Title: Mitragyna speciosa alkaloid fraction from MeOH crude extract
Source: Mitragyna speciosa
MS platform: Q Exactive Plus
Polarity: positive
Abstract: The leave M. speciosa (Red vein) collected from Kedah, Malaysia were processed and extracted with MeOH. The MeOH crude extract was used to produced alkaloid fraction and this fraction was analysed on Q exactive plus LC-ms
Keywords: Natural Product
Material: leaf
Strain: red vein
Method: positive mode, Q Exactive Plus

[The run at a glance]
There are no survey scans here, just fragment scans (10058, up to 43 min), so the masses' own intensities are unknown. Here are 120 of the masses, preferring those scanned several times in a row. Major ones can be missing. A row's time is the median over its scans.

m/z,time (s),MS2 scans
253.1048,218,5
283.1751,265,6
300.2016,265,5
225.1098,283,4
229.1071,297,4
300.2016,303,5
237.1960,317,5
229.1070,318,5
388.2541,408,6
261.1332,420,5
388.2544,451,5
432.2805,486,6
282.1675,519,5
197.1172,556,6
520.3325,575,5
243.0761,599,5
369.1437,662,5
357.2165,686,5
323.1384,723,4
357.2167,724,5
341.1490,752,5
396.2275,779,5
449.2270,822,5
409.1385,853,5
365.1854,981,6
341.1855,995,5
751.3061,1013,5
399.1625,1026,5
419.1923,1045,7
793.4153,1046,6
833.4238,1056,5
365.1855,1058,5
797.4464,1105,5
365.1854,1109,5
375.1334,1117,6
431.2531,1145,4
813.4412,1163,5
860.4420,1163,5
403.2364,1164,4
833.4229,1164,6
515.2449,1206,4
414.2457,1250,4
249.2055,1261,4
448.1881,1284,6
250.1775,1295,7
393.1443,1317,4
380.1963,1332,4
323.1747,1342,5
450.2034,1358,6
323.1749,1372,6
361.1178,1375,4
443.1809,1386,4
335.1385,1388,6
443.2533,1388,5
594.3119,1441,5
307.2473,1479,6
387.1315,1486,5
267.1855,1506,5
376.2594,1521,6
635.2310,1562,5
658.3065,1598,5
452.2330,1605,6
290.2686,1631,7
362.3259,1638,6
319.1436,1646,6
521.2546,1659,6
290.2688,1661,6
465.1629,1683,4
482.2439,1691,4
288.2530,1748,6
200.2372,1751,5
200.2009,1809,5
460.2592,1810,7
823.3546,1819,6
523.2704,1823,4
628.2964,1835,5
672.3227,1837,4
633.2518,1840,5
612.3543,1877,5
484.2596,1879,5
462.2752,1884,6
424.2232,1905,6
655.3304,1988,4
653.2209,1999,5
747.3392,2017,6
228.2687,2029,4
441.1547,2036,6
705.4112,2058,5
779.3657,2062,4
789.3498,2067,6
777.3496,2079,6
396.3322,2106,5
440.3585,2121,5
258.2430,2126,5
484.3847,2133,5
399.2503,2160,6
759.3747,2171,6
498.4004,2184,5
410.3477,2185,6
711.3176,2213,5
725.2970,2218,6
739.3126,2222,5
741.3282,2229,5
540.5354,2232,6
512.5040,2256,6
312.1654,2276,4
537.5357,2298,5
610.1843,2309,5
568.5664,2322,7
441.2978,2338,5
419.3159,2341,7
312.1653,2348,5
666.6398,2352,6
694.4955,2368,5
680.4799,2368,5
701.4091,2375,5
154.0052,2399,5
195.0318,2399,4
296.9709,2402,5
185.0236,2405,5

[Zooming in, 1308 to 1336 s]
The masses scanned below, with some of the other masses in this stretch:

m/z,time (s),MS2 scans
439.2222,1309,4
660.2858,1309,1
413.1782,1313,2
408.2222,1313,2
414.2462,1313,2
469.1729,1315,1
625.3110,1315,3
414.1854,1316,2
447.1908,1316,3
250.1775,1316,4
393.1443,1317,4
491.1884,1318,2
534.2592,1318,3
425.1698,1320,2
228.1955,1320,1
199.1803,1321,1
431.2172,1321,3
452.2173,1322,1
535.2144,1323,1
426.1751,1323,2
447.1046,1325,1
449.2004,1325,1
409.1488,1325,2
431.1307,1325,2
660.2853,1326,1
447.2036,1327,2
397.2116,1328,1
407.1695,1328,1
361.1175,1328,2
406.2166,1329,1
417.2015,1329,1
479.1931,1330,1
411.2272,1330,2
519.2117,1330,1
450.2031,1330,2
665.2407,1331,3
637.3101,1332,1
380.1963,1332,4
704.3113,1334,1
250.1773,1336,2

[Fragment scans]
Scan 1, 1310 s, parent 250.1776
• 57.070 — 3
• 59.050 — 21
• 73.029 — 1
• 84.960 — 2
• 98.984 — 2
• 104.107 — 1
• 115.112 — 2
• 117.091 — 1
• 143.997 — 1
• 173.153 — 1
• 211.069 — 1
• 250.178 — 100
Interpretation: [M+Na]+ of C13H25NO2; a weak lead is 13-aminotridec-8-enoic acid, NCCCCC=CCCCCCCC(=O)O or something close to it. Another ion of the same compound would help confirm this. (p = 0.62).
Assigned peaks: 57.070 C4H9+ (C9H16NNaO2 lost); 59.050 C3H7O+ (C10H18NNaO lost); 73.029 C3H5O2+ (C10H20NNa lost); 104.107 C5H14NO+ (C8H11NaO lost); 115.112 C7H15O+ (C6H10NNaO lost); 117.091 C6H13O2+ (C7H12NNa lost); 173.153 C10H21O2+ (C3H4NNa lost); 250.178 C13H25NNaO2+ precursor

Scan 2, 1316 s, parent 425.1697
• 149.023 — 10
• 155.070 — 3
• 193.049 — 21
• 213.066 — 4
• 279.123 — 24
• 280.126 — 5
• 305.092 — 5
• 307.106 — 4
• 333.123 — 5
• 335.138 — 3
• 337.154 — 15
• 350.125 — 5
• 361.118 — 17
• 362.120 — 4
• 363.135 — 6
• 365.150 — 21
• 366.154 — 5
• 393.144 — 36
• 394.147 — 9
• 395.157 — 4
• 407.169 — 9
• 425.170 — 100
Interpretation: Ion formula probably C23H25N2O6+. (p = 0.81).
Assigned peaks: 149.023 C8H5O3+; 155.070 C8H11O3+; 193.049 C10H9O4+; 213.066 C12H9N2O2+; 279.123 C15H19O5+ (C8H6N2O lost); 305.092 C18H13N2O3+ (C5H12O3 lost); 307.106 C18H15N2O3+ (C5H10O3 lost); 333.123 C20H17N2O3+ (C3H8O3 lost); 335.138 C20H19N2O3+ (C3H6O3 lost); 337.154 C20H21N2O3+ (C3H4O3 lost); 350.125 C20H18N2O4+•; 361.118 C21H17N2O4+; 363.135 C21H19N2O4+ (C2H6O2 lost); 365.150 C21H21N2O4+ (C2H4O2 lost); 393.144 C22H21N2O5+ (CH4O lost); 425.170 C23H25N2O6+ precursor

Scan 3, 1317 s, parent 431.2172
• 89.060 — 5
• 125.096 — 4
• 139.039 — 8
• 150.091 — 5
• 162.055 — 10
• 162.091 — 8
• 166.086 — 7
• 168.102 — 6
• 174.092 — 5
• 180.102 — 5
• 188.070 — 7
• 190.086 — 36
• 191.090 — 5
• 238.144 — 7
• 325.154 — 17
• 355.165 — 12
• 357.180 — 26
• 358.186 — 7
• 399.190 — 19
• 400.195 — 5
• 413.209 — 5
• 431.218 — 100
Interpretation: Likely formula C23H30N2O6 ([M+H]+, ion C23H31N2O6+). (p = 0.97).
Assigned peaks: 125.096 C8H13O+; 139.039 C7H7O3+; 150.091 C9H12NO+; 162.055 C9H8NO2+; 162.091 C10H12NO+; 166.086 C9H12NO2+; 168.102 C9H14NO2+; 174.092 C11H12NO+; 180.102 C10H14NO2+; 188.070 C11H10NO2+; 190.086 C11H12NO2+; 238.144 C13H20NO3+ (C10H11NO3 lost); 325.154 C19H21N2O3+ (C4H10O3 lost); 355.165 C20H23N2O4+ (C3H8O2 lost); 357.180 C20H25N2O4+ (C3H6O2 lost); 399.190 C22H27N2O5+ (CH4O lost); 413.209 C23H29N2O5+ (H2O lost); 431.218 C23H31N2O6+ precursor

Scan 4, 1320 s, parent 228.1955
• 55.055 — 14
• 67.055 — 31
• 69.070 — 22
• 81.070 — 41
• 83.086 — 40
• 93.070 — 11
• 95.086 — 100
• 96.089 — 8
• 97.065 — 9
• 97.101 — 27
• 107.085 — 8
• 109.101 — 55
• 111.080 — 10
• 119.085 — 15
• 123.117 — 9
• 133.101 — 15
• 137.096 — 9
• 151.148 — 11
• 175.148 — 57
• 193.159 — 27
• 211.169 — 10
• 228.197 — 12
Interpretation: Appears at about the same time as scan 1, and the two masses fit one molecule, C13H25NO2, as [M+Na]+ there and [M+H]+ here. So this ion is probably C13H26NO2+.
Assigned peaks: 55.055 C4H7+ (C9H19NO2 lost); 67.055 C5H7+ (C8H19NO2 lost); 69.070 C5H9+ (C8H17NO2 lost); 81.070 C6H9+ (C7H17NO2 lost); 83.086 C6H11+ (C7H15NO2 lost); 93.070 C7H9+; 95.086 C7H11+ (C6H15NO2 lost); 97.065 C6H9O+ (C7H17NO lost); 97.101 C7H13+ (C6H13NO2 lost); 107.085 C8H11+; 109.101 C8H13+ (C5H13NO2 lost); 111.080 C7H11O+ (C6H15NO lost); 119.085 C9H11+; 123.117 C9H15+ (C4H11NO2 lost); 133.101 C10H13+; 151.148 C11H19+ (C2H7NO2 lost); 175.148 C13H19+ (2 H2O + NH3 lost); 193.159 C13H21O+ (H2O + NH3 lost); 211.169 C13H23O2+ (NH3 lost); 228.197 C13H26NO2+ precursor

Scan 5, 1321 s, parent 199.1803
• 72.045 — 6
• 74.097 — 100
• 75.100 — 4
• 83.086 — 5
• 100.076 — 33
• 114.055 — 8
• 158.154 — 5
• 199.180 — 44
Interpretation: Likely formula C11H22N2O ([M+H]+, ion C11H23N2O+). (p = 0.94). Class: Organic carbonic acids and derivatives.
Assigned peaks: 72.045 C3H6NO+ (C8H17N lost); 74.097 C4H12N+ (C7H11NO lost); 83.086 C6H11+ (C5H12N2O lost); 100.076 C5H10NO+ (C6H13N lost); 158.154 C9H20NO+ (C2H3N lost); 199.180 C11H23N2O+ precursor
Candidates for C11H22N2O [M+H]+, with the chance of each: 0.20 3-cyclohexyl-1,1-diethylurea, CCN(CC)C(=O)NC1CCCCC1; 0.80 other

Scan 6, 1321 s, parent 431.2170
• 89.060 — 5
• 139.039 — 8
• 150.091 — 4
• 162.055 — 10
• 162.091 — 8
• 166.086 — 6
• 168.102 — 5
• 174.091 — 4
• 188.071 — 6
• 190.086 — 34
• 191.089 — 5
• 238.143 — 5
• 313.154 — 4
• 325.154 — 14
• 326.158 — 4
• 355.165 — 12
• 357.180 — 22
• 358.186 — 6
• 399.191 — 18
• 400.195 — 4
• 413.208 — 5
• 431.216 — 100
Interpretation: Likely formula C23H30N2O6 ([M+H]+, ion C23H31N2O6+). (p = 0.97).
Assigned peaks: 139.039 C7H7O3+; 150.091 C9H12NO+; 162.055 C9H8NO2+; 162.091 C10H12NO+; 166.086 C9H12NO2+; 168.102 C9H14NO2+; 174.091 C11H12NO+; 188.071 C11H10NO2+; 190.086 C11H12NO2+; 238.143 C13H20NO3+ (C10H11NO3 lost); 313.154 C18H21N2O3+ (C5H10O3 lost); 325.154 C19H21N2O3+ (C4H10O3 lost); 355.165 C20H23N2O4+ (C3H8O2 lost); 357.180 C20H25N2O4+ (C3H6O2 lost); 399.191 C22H27N2O5+ (CH4O lost); 413.208 C23H29N2O5+ (H2O lost); 431.216 C23H31N2O6+ precursor

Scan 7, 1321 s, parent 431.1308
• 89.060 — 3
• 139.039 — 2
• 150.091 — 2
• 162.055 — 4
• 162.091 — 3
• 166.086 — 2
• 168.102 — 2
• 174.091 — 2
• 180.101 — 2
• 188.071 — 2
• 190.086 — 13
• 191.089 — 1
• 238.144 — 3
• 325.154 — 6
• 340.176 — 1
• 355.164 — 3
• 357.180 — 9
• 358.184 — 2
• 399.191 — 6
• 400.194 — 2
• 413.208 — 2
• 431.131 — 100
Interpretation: Ion formula C20H24NaO9+; adduct and structure open. Another ion of the same compound would help confirm this.

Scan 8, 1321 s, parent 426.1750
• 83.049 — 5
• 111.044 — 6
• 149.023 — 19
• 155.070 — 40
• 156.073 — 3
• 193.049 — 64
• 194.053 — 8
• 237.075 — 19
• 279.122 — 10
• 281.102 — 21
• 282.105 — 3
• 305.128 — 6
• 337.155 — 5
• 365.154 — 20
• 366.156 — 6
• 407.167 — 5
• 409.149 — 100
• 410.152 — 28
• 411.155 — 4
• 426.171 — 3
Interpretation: Likely formula C20H24O9 ([M+NH4]+, ion C20H28NO9+). (p = 0.90).
Assigned peaks: 83.049 C5H7O+; 111.044 C6H7O2+; 149.023 C8H5O3+; 155.070 C8H11O3+; 193.049 C10H9O4+; 237.075 C12H13O5+ (C8H15NO4 lost); 279.122 C15H19O5+ (C5H9NO4 lost); 281.102 C14H17O6+ (C6H11NO3 lost); 409.149 C20H25O9+ (NH3 lost); 426.171 C20H28NO9+ precursor
Candidates for C20H24O9 [M+NH4]+, with the chance of each: 0.10 O=C1CCCCC(=O)OCCOC(=O)c2cccc(c2)C(=O)OCCOCCO1; 0.05 O=C1CCCCC(=O)OCCOC(=O)c2ccccc2C(=O)OCCOCCO1; 0.85 other

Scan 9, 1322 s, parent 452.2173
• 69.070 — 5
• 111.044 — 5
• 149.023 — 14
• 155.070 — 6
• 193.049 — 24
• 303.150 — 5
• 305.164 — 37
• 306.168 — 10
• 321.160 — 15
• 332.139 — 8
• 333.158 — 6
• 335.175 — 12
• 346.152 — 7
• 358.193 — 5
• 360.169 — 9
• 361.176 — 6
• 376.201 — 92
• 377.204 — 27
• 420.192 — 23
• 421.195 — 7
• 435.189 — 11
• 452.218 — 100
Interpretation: Precursor loses NH3 to 435.189, CH4O to 420.192. Small ions: 69.070 C5H9+.

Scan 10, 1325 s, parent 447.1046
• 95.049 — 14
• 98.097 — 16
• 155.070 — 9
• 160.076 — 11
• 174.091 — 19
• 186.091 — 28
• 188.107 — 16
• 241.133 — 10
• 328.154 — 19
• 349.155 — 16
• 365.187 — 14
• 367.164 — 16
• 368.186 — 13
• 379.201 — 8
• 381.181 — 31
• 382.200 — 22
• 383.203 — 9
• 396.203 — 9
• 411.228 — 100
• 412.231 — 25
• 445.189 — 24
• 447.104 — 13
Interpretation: Elutes with scan 8, and together they fit one molecule, C20H24O9, as [M+NH4]+ there and [M+K]+ here. That would make the ion C20H24KO9+.

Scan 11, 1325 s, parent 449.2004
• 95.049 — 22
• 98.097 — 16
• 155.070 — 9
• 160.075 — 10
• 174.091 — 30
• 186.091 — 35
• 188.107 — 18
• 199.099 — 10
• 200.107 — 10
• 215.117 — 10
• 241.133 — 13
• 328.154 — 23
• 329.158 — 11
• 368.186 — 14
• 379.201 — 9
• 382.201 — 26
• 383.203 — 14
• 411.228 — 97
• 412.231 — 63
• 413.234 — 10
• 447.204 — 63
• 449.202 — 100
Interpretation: Small ions: 98.097 C6H12N+.

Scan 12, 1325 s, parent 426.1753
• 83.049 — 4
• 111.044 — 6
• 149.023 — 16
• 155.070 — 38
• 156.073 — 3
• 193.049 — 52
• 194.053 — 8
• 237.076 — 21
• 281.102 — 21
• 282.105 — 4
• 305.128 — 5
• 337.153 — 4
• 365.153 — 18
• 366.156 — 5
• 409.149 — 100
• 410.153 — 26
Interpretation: Likely formula C20H24O9 ([M+NH4]+, ion C20H28NO9+). (p = 0.91).
Assigned peaks: 83.049 C5H7O+; 111.044 C6H7O2+; 149.023 C8H5O3+; 155.070 C8H11O3+; 193.049 C10H9O4+; 237.076 C12H13O5+ (C8H15NO4 lost); 281.102 C14H17O6+ (C6H11NO3 lost); 409.149 C20H25O9+ (NH3 lost)
Candidates for C20H24O9 [M+NH4]+, with the chance of each: 0.10 O=C1CCCCC(=O)OCCOC(=O)c2cccc(c2)C(=O)OCCOCCO1; 0.05 O=C1CCCCC(=O)OCCOC(=O)c2ccccc2C(=O)OCCOCCO1; 0.85 other

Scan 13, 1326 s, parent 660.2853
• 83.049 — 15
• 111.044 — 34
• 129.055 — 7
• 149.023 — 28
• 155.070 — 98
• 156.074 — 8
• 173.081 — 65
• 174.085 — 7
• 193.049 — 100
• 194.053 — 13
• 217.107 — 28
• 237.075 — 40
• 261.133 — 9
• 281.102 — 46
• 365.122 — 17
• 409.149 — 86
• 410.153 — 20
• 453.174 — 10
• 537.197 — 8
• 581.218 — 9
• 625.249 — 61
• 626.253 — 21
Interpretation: Precursor loses H2O + NH3 to 625.249.

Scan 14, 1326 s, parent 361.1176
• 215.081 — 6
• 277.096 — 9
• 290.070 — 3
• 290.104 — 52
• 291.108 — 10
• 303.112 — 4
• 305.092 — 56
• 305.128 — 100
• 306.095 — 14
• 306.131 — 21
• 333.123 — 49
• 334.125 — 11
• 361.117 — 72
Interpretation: Ion formula probably C21H17N2O4+. (p = 0.64).
Assigned peaks: 215.081 C12H11N2O2+ (C9H6O2 lost); 277.096 C17H13N2O2+ (C4H4O2 lost); 290.104 C18H14N2O2+•; 305.092 C18H13N2O3+ (C3H4O lost); 305.128 C19H17N2O2+ (C2O2 lost); 333.123 C20H17N2O3+ (CO lost); 361.117 C21H17N2O4+ precursor

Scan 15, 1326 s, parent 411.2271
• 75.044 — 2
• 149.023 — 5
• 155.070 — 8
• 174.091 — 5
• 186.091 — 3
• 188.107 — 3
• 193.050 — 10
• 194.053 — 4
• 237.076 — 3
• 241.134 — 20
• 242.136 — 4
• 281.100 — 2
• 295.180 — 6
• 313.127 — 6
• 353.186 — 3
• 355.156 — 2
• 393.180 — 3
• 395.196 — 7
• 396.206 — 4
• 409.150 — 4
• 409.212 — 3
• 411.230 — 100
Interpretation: Small ions: 75.044 C3H7O2+. Candidate ion formulas, none certain: C24H31N2O4+, score 0.20.

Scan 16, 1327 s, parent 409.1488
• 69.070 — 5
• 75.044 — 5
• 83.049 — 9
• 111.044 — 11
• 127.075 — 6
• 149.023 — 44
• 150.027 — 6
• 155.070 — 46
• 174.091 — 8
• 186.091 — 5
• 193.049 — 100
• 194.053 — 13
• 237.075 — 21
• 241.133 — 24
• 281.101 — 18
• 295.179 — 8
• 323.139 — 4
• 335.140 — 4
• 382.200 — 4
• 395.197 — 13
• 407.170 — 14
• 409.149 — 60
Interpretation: Appears at about the same time as scan 8, and together they fit one molecule, C20H24O9, as [M+NH4]+ there and [M+H]+ here. So this ion is probably C20H25O9+.
Assigned peaks: 69.070 C5H9+; 75.044 C3H7O2+; 83.049 C5H7O+; 111.044 C6H7O2+; 127.075 C7H11O2+; 149.023 C8H5O3+; 155.070 C8H11O3+; 193.049 C10H9O4+; 237.075 C12H13O5+ (C8H12O4 lost); 281.101 C14H17O6+ (C6H8O3 lost); 409.149 C20H25O9+ precursor
Candidates for C20H24O9 [M+H]+, with the chance of each: 0.09 O=C1CCCCC(=O)OCCOC(=O)c2ccccc2C(=O)OCCOCCO1; 0.09 O=C1CCCCC(=O)OCCOC(=O)c2cccc(c2)C(=O)OCCOCCO1; 0.82 other

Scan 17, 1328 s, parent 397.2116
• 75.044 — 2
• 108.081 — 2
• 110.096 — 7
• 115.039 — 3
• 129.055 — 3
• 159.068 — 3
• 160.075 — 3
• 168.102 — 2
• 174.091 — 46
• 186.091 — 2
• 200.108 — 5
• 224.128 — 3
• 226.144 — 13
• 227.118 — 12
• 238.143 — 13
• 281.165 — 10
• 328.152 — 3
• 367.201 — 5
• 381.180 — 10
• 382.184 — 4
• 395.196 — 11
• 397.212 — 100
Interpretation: Likely formula C23H28N2O4 ([M+H]+, ion C23H29N2O4+). (p = 0.96).
Assigned peaks: 75.044 C3H7O2+; 108.081 C7H10N+; 110.096 C7H12N+; 115.039 C5H7O3+; 129.055 C6H9O3+; 160.075 C10H10NO+; 168.102 C9H14NO2+; 174.091 C11H12NO+; 186.091 C12H12NO+; 200.108 C13H14NO+ (C10H15NO3 lost); 224.128 C12H18NO3+ (C11H11NO lost); 226.144 C12H20NO3+ (C11H9NO lost); 227.118 C14H15N2O+ (C9H14O3 lost); 238.143 C13H20NO3+ (C10H9NO lost); 281.165 C18H21N2O+ (C5H8O3 lost); 367.201 C22H27N2O3+ (CH2O lost); 381.180 C22H25N2O4+ (CH4 lost); 397.212 C23H29N2O4+ precursor
Candidates for C23H28N2O4 [M+H]+, with the chance of each: 0.46 Paynantheine, C=CC1CN2CCc3c([nH]c4cccc(OC)c34)C2CC1C(=COC)C(=O)OC; 0.54 other

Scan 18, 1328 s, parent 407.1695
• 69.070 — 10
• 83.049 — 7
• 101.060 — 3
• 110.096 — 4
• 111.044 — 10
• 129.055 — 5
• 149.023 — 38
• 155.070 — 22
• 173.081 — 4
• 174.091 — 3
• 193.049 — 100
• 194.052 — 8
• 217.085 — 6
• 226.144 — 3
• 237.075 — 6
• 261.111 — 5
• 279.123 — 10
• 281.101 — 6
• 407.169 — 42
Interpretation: Ion formula probably C21H27O8+. (p = 0.70).
Assigned peaks: 69.070 C5H9+; 83.049 C5H7O+; 111.044 C6H7O2+; 129.055 C6H9O3+; 149.023 C8H5O3+; 155.070 C8H11O3+; 193.049 C10H9O4+; 217.085 C13H13O3+ (C8H14O5 lost); 237.075 C12H13O5+ (C9H14O3 lost); 261.111 C15H17O4+ (C6H10O4 lost); 279.123 C15H19O5+ (C6H8O3 lost); 281.101 C14H17O6+ (C7H10O2 lost); 407.169 C21H27O8+ precursor
Candidates for C21H26O8 [M+H]+, with the chance of each: 0.15 CC1(C)COC(=O)CCCCC(=O)OCCOC(=O)c2ccccc2C(=O)OC1; 0.05 CC1(C)COC(=O)CCCCC(=O)OCCOC(=O)c2ccc(cc2)C(=O)OC1 (in silico); 0.80 other

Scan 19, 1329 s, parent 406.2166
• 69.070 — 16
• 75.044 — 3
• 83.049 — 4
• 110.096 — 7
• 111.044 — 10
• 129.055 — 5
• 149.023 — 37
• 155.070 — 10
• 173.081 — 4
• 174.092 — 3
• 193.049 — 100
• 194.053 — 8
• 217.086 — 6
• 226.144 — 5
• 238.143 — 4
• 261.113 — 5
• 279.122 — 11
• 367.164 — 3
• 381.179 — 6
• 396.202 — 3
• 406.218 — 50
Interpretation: Small ions: 110.096 C7H12N+, 69.070 C5H9+.

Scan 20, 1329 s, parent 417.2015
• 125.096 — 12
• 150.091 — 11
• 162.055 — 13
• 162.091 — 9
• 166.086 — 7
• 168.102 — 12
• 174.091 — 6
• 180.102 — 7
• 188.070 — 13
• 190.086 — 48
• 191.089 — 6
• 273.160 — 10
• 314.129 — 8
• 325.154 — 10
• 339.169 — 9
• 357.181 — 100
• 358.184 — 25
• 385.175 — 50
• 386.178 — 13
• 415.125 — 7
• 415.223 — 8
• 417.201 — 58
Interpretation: Likely formula C22H28N2O6 ([M+H]+, ion C22H29N2O6+). (p = 1.00).
Assigned peaks: 125.096 C8H13O+; 150.091 C9H12NO+; 162.055 C9H8NO2+; 162.091 C10H12NO+; 166.086 C9H12NO2+; 168.102 C9H14NO2+; 174.091 C11H12NO+; 180.102 C10H14NO2+; 188.070 C11H10NO2+; 190.086 C11H12NO2+; 273.160 C16H21N2O2+ (C6H8O4 lost); 325.154 C19H21N2O3+ (C3H8O3 lost); 339.169 C20H23N2O3+ (C2H6O3 lost); 357.181 C20H25N2O4+ (C2H4O2 lost); 385.175 C21H25N2O5+ (CH4O lost); 417.201 C22H29N2O6+ precursor

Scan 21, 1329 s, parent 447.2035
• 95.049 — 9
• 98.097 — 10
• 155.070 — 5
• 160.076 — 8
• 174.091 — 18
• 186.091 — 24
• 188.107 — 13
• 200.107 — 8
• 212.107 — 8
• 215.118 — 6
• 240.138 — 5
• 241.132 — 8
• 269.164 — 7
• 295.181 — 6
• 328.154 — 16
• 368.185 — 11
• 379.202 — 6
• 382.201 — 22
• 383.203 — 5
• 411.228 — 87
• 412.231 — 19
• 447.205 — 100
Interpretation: Ion formula probably C24H32ClN2O4+. (p = 0.75).
Assigned peaks: 95.049 C6H7O+; 98.097 C6H12N+; 155.070 C8H11O3+; 160.076 C10H10NO+; 174.091 C11H12NO+; 186.091 C12H12NO+; 188.107 C12H14NO+; 200.107 C13H14NO+; 212.107 C14H14NO+; 215.118 C13H15N2O+; 240.138 C16H18NO+; 328.154 C19H22NO4+ (C5H10ClN lost); 368.185 C22H26NO4+ (C2H6ClN lost); 382.201 C23H28NO4+ (CH4ClN lost); 411.228 C24H31N2O4+ (HCl lost); 447.205 C24H32ClN2O4+ precursor

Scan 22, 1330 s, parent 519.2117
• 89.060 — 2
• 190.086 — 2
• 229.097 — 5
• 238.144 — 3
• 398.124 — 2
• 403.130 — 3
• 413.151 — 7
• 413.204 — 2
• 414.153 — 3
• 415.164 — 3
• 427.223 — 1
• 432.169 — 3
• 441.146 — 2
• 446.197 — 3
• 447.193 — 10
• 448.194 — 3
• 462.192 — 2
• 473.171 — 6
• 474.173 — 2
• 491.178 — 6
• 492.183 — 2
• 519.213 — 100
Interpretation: Precursor loses C2H6O to 473.171. Small ions: 89.060 C4H9O2+. Often a marker: 89.060 (polyethylene glycol unit); isomers are possible.

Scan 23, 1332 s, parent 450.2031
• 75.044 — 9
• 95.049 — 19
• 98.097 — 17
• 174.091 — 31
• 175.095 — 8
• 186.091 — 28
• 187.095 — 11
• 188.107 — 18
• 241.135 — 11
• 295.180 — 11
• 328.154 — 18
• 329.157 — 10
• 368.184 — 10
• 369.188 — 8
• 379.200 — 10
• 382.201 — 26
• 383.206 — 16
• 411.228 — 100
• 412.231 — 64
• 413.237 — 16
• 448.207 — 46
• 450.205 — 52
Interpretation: Small ions: 98.097 C6H12N+, 95.049 C6H7O+, 75.044 C3H7O2+.

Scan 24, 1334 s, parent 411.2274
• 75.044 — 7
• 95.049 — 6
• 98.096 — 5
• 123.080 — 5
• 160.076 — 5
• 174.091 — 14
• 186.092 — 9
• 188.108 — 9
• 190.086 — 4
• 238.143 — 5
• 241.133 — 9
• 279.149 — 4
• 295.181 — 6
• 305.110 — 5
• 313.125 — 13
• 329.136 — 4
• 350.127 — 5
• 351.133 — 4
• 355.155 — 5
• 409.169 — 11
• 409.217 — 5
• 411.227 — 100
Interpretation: Small ions: 98.096 C6H12N+, 75.044 C3H7O2+.

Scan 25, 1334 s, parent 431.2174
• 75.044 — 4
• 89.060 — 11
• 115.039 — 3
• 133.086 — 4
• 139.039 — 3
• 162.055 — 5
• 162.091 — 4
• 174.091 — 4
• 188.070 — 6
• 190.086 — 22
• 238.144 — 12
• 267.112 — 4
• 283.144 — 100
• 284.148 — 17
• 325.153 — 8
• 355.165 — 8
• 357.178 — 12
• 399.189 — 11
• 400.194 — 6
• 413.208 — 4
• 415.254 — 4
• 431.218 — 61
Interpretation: Ion formula probably C23H31N2O6+. (p = 0.54).
Assigned peaks: 75.044 C3H7O2+; 162.055 C9H8NO2+; 174.091 C11H12NO+; 188.070 C11H10NO2+; 190.086 C11H12NO2+; 238.144 C13H20NO3+ (C10H11NO3 lost); 267.112 C16H15N2O2+ (C7H16O4 lost); 283.144 C17H19N2O2+ (C6H12O4 lost); 325.153 C19H21N2O3+ (C4H10O3 lost); 355.165 C20H23N2O4+ (C3H8O2 lost); 413.208 C23H29N2O5+ (H2O lost); 431.218 C23H31N2O6+ precursor

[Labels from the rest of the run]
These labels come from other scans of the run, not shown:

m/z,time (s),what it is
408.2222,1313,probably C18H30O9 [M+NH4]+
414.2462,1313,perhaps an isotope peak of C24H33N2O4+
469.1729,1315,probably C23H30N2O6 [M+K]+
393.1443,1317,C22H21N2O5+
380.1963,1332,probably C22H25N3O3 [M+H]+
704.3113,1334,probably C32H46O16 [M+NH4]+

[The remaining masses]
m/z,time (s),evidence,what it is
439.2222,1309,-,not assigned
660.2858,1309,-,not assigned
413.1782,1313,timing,probably [M+Na]+ of the molecule that gives 408.2222 (C18H30O9)
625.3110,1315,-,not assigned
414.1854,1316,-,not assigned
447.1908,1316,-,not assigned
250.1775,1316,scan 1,"tentatively 13-aminotridec-8-enoic acid or an isomer, C13H25NO2 [M+Na]+"
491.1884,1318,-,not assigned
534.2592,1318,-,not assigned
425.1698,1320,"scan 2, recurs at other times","tentatively C23H25N2O6+ (perhaps background, or a peak's tail)"
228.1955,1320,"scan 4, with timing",probably [M+H]+ of the molecule that gives 250.1775 (tentatively 13-aminotridec-8-enoic acid or an isomer)
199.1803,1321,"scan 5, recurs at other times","probably C11H22N2O [M+H]+ (perhaps background, or a peak's tail)"
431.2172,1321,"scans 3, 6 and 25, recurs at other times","probably C23H30N2O6 [M+H]+ (perhaps background, or a peak's tail)"
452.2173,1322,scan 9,not assigned
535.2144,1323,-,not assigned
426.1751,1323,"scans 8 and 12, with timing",probably [M+NH4]+ of the molecule that gives 409.1488 (C20H24O9)
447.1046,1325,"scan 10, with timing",probably [M+K]+ of the molecule that gives 409.1488 (C20H24O9)
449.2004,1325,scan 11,not assigned
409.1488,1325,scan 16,probably C20H24O9 [M+H]+
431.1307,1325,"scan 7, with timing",probably [M+Na]+ of the molecule that gives 409.1488 (C20H24O9)
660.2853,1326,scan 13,not assigned
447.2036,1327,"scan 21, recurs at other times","tentatively C24H32ClN2O4+ (perhaps background, or a peak's tail)"
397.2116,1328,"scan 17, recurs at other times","probably C23H28N2O4 [M+H]+ (perhaps background, or a peak's tail)"
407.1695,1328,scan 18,tentatively C21H27O8+
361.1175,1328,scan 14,tentatively C21H17N2O4+
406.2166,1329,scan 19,not assigned
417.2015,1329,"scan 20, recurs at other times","probably C22H28N2O6 [M+H]+ (perhaps background, or a peak's tail)"
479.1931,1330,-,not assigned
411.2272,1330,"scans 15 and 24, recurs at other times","not assigned (perhaps background, or a peak's tail)"
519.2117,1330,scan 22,not assigned
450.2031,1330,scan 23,not assigned
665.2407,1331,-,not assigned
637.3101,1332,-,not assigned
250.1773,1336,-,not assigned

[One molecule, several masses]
- At 1313 s, 2 masses probably come from one molecule, C18H30O9: 408.2222 [M+NH4]+ and 413.1782 [M+Na]+.
- At 1316 s, 2 masses probably come from one molecule, tentatively 13-aminotridec-8-enoic acid or an isomer (C13H25NO2): 250.1775 [M+Na]+ and 228.1955 [M+H]+.
- At 1325 s, 4 masses probably come from one molecule, C20H24O9: 409.1488 [M+H]+, 431.1307 [M+Na]+, 426.1751 [M+NH4]+ and 447.1046 [M+K]+.